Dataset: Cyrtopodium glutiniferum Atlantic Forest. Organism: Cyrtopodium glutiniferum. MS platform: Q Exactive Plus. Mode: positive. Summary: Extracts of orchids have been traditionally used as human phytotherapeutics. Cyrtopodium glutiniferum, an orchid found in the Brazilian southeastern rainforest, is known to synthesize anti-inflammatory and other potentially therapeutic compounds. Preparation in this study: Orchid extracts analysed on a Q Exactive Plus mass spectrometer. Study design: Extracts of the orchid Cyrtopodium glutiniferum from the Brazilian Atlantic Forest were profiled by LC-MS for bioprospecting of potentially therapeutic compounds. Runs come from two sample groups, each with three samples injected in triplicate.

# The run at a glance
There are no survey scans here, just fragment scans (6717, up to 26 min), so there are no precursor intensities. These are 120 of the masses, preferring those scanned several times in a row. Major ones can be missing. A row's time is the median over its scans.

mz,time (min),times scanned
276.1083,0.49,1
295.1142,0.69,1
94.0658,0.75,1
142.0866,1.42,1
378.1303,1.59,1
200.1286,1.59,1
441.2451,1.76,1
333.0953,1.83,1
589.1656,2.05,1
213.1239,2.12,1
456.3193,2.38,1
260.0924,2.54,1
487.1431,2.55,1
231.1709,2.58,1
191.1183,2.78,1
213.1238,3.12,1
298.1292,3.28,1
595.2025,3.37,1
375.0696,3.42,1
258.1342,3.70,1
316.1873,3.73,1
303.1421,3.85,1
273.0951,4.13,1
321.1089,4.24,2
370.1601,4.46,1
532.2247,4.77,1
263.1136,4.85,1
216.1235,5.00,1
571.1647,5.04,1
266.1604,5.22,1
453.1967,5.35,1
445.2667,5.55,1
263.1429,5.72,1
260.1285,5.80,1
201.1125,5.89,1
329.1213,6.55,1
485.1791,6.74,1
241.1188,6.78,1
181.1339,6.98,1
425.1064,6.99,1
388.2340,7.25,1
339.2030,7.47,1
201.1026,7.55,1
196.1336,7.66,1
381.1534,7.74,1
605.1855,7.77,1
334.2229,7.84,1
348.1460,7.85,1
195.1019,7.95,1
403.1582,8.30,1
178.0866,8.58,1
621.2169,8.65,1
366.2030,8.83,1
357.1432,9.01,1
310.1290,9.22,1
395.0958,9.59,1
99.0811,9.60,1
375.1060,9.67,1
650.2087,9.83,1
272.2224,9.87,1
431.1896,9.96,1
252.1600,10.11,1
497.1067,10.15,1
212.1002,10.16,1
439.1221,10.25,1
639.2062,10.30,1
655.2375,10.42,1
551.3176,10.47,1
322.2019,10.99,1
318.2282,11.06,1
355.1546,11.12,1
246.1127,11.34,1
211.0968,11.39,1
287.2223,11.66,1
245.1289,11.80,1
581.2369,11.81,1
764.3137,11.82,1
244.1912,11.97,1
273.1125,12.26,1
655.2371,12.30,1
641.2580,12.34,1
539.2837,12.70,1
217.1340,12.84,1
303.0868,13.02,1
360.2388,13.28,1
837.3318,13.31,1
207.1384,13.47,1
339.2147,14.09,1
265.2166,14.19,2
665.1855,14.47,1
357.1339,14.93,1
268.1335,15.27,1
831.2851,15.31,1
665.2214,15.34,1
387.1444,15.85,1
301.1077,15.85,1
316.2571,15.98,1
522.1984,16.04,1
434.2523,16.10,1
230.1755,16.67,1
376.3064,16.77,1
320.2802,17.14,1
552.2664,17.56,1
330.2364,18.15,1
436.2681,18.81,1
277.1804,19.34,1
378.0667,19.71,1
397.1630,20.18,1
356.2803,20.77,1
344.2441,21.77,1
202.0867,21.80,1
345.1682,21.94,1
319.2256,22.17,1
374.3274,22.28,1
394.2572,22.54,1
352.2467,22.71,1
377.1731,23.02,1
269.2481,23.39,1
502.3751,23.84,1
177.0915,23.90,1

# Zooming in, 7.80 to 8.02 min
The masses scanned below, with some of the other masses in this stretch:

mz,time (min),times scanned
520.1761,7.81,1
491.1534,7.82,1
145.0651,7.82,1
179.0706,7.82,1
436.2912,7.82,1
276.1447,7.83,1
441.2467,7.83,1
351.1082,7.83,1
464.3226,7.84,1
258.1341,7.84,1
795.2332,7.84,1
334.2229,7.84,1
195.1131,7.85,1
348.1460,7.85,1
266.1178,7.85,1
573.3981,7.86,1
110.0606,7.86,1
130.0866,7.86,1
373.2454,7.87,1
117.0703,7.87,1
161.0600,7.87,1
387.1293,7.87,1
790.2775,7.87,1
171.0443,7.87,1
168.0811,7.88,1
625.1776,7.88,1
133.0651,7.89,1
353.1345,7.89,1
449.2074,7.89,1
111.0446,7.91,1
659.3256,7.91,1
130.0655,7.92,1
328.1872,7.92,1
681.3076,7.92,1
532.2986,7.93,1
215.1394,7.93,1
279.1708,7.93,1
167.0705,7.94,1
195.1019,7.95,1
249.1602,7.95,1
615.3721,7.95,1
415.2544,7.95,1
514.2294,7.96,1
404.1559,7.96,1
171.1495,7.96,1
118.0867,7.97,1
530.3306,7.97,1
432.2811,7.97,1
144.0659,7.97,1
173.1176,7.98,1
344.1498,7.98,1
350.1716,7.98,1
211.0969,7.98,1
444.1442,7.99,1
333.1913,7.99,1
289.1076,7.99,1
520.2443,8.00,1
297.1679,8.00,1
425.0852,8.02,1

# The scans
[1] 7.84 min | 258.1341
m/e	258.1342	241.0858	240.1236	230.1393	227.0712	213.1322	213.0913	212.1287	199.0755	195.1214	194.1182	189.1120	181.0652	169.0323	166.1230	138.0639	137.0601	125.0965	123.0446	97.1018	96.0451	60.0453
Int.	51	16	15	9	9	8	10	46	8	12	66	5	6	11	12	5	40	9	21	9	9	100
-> Ion formula C12H20NO5+; adduct and structure open.
Possible structures for C12H21NO6 [M+H-H2O]+ (probability):
  O=C(O)CCCCCCCC(=O)NC(CO)C(=O)O (in silico) 0.21
  other 0.79

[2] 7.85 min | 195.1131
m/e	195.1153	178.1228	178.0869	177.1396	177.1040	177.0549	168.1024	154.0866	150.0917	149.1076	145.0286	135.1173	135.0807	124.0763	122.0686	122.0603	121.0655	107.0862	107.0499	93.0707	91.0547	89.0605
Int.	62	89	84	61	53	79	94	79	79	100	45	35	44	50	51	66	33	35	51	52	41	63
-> Assigned ions: 178.0869 C10H12NO2+, 168.1024 C9H14NO2+, 154.0866 C8H12NO2+, 150.0917 C9H12NO+, 149.1076 C9H13N2+, 122.0603 C7H8NO+. Ion formula C10H15N2O2+; adduct and structure open.

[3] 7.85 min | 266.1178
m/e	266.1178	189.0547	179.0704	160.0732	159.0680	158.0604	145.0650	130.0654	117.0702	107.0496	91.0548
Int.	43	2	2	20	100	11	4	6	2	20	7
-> Low-mass fragments fit 107.0496 C7H7O+, 91.0548 C7H7+.

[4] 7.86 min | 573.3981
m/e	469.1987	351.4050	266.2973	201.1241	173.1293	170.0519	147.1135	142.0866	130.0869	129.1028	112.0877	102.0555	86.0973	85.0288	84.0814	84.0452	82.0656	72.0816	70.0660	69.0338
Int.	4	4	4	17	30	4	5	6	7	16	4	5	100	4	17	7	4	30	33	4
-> Likely formula C27H52N6O7 ([M+H]+, ion C27H53N6O7+). Class: Carboxylic acids and derivatives.

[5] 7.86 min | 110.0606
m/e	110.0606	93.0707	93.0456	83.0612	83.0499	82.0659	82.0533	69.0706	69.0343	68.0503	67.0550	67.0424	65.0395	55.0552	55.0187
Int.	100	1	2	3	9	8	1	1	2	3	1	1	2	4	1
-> Ion formula C6H8NO+; adduct and structure open.

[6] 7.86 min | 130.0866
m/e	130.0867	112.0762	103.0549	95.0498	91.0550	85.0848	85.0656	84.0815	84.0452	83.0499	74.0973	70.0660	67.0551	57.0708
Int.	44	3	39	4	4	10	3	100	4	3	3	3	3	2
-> Likely formula C6H11NO2 ([M+H]+, ion C6H12NO2+).

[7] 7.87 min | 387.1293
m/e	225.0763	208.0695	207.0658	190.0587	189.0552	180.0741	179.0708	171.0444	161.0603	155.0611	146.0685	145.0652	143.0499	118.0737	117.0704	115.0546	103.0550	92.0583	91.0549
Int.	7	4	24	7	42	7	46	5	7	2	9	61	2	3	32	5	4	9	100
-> Assigned product ions: 189.0552 C11H9O3+, 179.0708 C10H11O3+, 145.0652 C10H9O+, 91.0549 C7H7+. Likely formula C17H22O10 ([M+H]+, ion C17H23O10+).

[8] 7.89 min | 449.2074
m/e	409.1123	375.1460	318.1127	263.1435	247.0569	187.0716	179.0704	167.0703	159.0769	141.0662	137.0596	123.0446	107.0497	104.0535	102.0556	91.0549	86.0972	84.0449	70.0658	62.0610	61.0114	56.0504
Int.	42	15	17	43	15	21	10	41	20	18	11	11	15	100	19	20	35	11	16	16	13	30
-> Fragments: 263.1435 C11H23N2O3S+, 167.0703 C9H11O3+, 104.0535 C4H10NS+. Likely formula C18H32N4O7S ([M+H]+, ion C18H33N4O7S+).

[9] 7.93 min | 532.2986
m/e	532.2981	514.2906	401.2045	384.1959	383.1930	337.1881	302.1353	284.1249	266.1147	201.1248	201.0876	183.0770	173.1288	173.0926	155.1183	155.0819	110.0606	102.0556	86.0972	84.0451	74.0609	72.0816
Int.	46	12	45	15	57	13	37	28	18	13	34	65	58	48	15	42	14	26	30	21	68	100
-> Assigned product ions: 183.0770 C8H11N2O3+, 74.0609 C3H8NO+, 72.0816 C4H10N+. Likely formula C23H41N5O9 ([M+H]+, ion C23H42N5O9+). Class: Carboxylic acids and derivatives.

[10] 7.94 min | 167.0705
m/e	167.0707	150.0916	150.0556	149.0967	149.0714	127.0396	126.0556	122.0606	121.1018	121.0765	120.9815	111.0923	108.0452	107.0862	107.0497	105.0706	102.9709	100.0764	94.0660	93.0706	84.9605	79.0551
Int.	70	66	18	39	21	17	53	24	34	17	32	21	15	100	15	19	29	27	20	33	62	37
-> Likely formula C9H10O3 ([M+H]+, ion C9H11O3+). Some main peaks are unassigned, so the spectrum may be mixed.

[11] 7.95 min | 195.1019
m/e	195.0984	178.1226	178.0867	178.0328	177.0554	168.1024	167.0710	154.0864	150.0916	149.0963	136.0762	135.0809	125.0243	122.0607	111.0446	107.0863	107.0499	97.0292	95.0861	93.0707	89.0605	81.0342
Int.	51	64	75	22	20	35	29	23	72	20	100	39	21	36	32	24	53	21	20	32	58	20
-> Losses from the precursor: C2H4 to 167.0710, CH2O2 to 149.0963, C2H4O2 to 135.0809. Low-mass fragments fit 136.0762 C8H10NO+, 135.0809 C9H11O+, 122.0607 C7H8NO+, 107.0499 C7H7O+, 89.0605 C4H9O2+. Possible markers: 136.0762 (tyrosine immonium), 89.0605 (polyethylene glycol unit).

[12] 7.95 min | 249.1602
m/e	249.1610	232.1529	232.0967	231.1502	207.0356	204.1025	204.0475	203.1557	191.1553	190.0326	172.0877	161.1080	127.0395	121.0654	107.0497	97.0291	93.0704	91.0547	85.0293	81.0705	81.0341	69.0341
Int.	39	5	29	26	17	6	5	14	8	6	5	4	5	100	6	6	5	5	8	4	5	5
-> Ion formula C14H21N2O2+; adduct and structure open.

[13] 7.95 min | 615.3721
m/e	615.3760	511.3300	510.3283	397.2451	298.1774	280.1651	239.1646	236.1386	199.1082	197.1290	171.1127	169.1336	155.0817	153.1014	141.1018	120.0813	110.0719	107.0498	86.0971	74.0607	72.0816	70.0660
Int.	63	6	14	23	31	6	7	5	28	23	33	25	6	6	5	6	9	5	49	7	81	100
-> Low-mass fragments fit 110.0719 C5H8N3+, 86.0971 C5H12N+, 74.0607 C3H8NO+, 72.0816 C4H10N+, 70.0660 C4H8N+. Possible markers: 86.0971 (leucine or isoleucine immonium), 70.0660 (proline immonium).

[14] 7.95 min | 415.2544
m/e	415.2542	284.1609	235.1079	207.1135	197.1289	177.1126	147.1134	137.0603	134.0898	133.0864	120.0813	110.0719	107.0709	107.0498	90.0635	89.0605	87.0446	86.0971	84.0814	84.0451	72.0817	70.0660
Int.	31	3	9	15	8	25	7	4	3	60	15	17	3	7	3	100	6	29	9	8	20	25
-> Low-mass fragments fit 133.0864 C6H13O3+, 120.0813 C8H10N+, 110.0719 C5H8N3+, 89.0605 C4H9O2+, 86.0971 C5H12N+. Possible markers: 133.0864 (polyethylene glycol unit), 110.0719 (histidine immonium), 89.0605 (polyethylene glycol unit).

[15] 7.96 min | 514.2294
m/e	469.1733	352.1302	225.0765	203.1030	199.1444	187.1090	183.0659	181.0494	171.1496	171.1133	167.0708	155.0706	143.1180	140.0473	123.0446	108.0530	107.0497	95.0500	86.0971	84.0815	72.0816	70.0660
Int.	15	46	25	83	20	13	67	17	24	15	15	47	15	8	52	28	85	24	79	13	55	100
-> Peaks explained: 183.0659 C9H11O4+, 123.0446 C7H7O2+, 107.0497 C7H7O+. Ion formula C24H36NO11+; adduct and structure open.

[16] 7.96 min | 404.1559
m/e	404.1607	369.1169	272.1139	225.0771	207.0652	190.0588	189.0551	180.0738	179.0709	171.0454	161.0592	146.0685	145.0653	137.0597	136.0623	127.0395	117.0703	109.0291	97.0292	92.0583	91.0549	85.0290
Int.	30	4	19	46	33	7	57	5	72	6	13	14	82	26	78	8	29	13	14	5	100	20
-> Assigned product ions: 145.0653 C10H9O+, 91.0549 C7H7+. Ion formula probably C17H26NO10+.

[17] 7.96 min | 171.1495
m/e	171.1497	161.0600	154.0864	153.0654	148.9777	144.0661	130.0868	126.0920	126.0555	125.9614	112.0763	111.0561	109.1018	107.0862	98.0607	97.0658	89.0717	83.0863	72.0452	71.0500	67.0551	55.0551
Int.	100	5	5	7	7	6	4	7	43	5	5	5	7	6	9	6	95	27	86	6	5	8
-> Likely formula C9H18N2O ([M+H]+, ion C9H19N2O+).
Possible structures for C9H18N2O [M+H]+ (probability):
  3-Cyclohexyl-1,1-dimethylurea, CN(C)C(=O)NC1CCCCC1 0.20
  other 0.80

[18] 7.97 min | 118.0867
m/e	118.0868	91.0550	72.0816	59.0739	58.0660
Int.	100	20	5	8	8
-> Ion formula C5H12NO2+; adduct and structure open.

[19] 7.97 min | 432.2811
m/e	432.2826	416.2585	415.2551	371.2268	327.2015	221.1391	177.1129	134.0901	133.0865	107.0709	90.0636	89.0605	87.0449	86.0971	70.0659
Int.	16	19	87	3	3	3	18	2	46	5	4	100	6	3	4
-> Likely Nonaethylene glycol, OCCOCCOCCOCCOCCOCCOCCOCCOCCO (C18H38O10, [M+NH4]+). Class: Organooxygen compounds.
Possible structures for C18H38O10 [M+NH4]+ (probability):
  Nonaethylene glycol, OCCOCCOCCOCCOCCOCCOCCOCCOCCO 0.86
  other 0.14

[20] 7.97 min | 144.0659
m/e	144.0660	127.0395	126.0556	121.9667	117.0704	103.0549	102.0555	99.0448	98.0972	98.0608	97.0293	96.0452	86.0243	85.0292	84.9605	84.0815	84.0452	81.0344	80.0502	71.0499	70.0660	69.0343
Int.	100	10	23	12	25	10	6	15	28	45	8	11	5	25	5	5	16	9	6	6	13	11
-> Ion formula C6H10NO3+; adduct and structure open.

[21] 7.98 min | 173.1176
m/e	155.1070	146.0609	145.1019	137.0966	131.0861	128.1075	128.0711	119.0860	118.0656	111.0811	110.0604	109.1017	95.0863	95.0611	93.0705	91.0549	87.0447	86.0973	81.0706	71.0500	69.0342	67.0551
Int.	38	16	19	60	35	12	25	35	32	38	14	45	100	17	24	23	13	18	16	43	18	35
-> Losses from the precursor: H2O to 155.1070, 2 H2O to 137.0966, 3 H2O to 119.0860, CH2O2 + H2O to 109.1017. Low-mass fragments fit 128.0711 C6H10NO2+, 111.0811 C7H11O+, 109.1017 C8H13+, 95.0863 C7H11+, 71.0500 C4H7O+.

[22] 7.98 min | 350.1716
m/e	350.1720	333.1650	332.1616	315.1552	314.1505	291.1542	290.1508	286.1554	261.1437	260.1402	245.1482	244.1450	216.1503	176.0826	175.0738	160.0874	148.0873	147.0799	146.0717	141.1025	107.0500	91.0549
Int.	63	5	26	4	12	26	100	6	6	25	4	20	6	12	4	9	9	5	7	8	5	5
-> Fragment formulas: 332.1616 C17H22N3O4+, 290.1508 C15H20N3O3+, 260.1402 C14H18N3O2+, 244.1450 C14H18N3O+. Likely formula C17H23N3O5 ([M+H]+, ion C17H24N3O5+).

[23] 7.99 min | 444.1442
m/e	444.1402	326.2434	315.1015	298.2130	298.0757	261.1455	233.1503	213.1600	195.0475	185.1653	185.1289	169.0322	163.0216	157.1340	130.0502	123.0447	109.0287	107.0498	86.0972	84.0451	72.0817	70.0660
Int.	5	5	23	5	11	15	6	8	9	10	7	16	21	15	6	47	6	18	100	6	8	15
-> Losses from the precursor: C5H7NO3 to 315.1015. Low-mass fragments fit 157.1340 C8H17N2O+, 123.0447 C7H7O2+, 107.0498 C7H7O+, 86.0972 C5H12N+, 70.0660 C4H8N+. Possible markers: 86.0972 (leucine or isoleucine immonium), 70.0660 (proline immonium).

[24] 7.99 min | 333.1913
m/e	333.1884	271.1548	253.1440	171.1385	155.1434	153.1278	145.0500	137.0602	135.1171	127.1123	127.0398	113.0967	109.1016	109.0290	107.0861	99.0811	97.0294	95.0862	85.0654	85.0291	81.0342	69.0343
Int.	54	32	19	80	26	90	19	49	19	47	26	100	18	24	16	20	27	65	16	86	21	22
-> Losses from the precursor: C6H10O5 to 171.1385, C6H12O6 to 153.1278. Low-mass fragments fit 171.1385 C10H19O2+, 127.1123 C8H15O+, 113.0967 C7H13O+, 95.0862 C7H11+, 85.0291 C4H5O2+.

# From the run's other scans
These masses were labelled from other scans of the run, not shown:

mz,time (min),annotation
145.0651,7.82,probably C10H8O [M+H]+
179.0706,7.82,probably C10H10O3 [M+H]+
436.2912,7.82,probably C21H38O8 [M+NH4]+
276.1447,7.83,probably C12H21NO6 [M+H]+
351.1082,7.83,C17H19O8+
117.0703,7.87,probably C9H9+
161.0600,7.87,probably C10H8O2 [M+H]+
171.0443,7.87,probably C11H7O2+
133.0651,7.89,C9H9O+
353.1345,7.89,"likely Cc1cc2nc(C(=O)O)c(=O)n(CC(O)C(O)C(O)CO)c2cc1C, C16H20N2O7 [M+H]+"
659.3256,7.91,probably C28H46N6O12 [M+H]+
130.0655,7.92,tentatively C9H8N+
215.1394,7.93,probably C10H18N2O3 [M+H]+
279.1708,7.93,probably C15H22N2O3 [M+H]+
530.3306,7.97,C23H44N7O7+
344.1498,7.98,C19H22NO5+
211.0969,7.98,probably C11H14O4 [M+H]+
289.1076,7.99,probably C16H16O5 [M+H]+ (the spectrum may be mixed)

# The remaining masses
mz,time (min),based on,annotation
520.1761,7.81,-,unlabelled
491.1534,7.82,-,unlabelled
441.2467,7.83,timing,probably [M+Na]+ of the molecule that gives 436.2912 (C21H38O8)
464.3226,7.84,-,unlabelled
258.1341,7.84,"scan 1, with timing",probably [M+H-H2O]+ of the molecule that gives 276.1447 (C12H21NO6)
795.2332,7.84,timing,probably [2M+Na]+ of the molecule that gives 387.1293 (C17H22O10)
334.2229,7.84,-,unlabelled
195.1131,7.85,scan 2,C10H15N2O2+
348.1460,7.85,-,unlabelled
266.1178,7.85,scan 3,unlabelled
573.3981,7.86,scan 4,probably C27H52N6O7 [M+H]+
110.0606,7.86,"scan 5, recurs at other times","C6H8NO+ (perhaps background, or a peak's tail)"
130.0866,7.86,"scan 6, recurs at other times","probably C6H11NO2 [M+H]+ (perhaps background, or a peak's tail)"
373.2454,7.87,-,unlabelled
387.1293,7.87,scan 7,probably C17H22O10 [M+H]+
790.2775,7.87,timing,probably [2M+NH4]+ of the molecule that gives 387.1293 (C17H22O10)
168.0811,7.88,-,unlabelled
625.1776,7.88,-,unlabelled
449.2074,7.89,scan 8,probably C18H32N4O7S [M+H]+
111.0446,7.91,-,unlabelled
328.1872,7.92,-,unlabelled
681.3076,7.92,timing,probably [M+Na]+ of the molecule that gives 659.3256 (C28H46N6O12)
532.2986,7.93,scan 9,probably C23H41N5O9 [M+H]+
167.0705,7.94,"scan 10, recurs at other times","probably C9H10O3 [M+H]+ (the spectrum may be mixed) (perhaps background, or a peak's tail)"
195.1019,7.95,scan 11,unlabelled
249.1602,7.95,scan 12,C14H21N2O2+
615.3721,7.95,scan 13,unlabelled
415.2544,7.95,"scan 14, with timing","probably [M+H]+ of the molecule that gives 432.2811 (likely Nonaethylene glycol), usually a lab contaminant"
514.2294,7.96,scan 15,C24H36NO11+
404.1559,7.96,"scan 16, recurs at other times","tentatively C17H26NO10+ (perhaps background, or a peak's tail)"
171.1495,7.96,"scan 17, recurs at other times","probably C9H18N2O [M+H]+ (perhaps background, or a peak's tail)"
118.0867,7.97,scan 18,C5H12NO2+
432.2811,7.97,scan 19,"likely Nonaethylene glycol, C18H38O10 [M+NH4]+, usually a lab contaminant"
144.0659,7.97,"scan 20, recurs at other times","C6H10NO3+ (perhaps background, or a peak's tail)"
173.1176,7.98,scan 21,unlabelled
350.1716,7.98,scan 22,probably C17H23N3O5 [M+H]+
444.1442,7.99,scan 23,unlabelled
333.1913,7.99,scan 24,unlabelled
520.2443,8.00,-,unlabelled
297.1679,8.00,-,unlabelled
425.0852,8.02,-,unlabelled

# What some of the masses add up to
- At 7.82 min, 2 masses probably come from one molecule, C21H38O8: 436.2912 [M+NH4]+ and 441.2467 [M+Na]+.
- At 7.83 min, 2 masses probably come from one molecule, C12H21NO6: 276.1447 [M+H]+ and 258.1341 [M+H-H2O]+.
- At 7.87 min, 3 masses probably come from one molecule, C17H22O10: 387.1293 [M+H]+, 795.2332 [2M+Na]+ and 790.2775 [2M+NH4]+.
- At 7.91 min, 2 masses probably come from one molecule, C28H46N6O12: 659.3256 [M+H]+ and 681.3076 [M+Na]+.
- At 7.97 min, 2 masses probably come from one molecule, likely Nonaethylene glycol (C18H38O10), usually a lab contaminant: 432.2811 [M+NH4]+ and 415.2544 [M+H]+.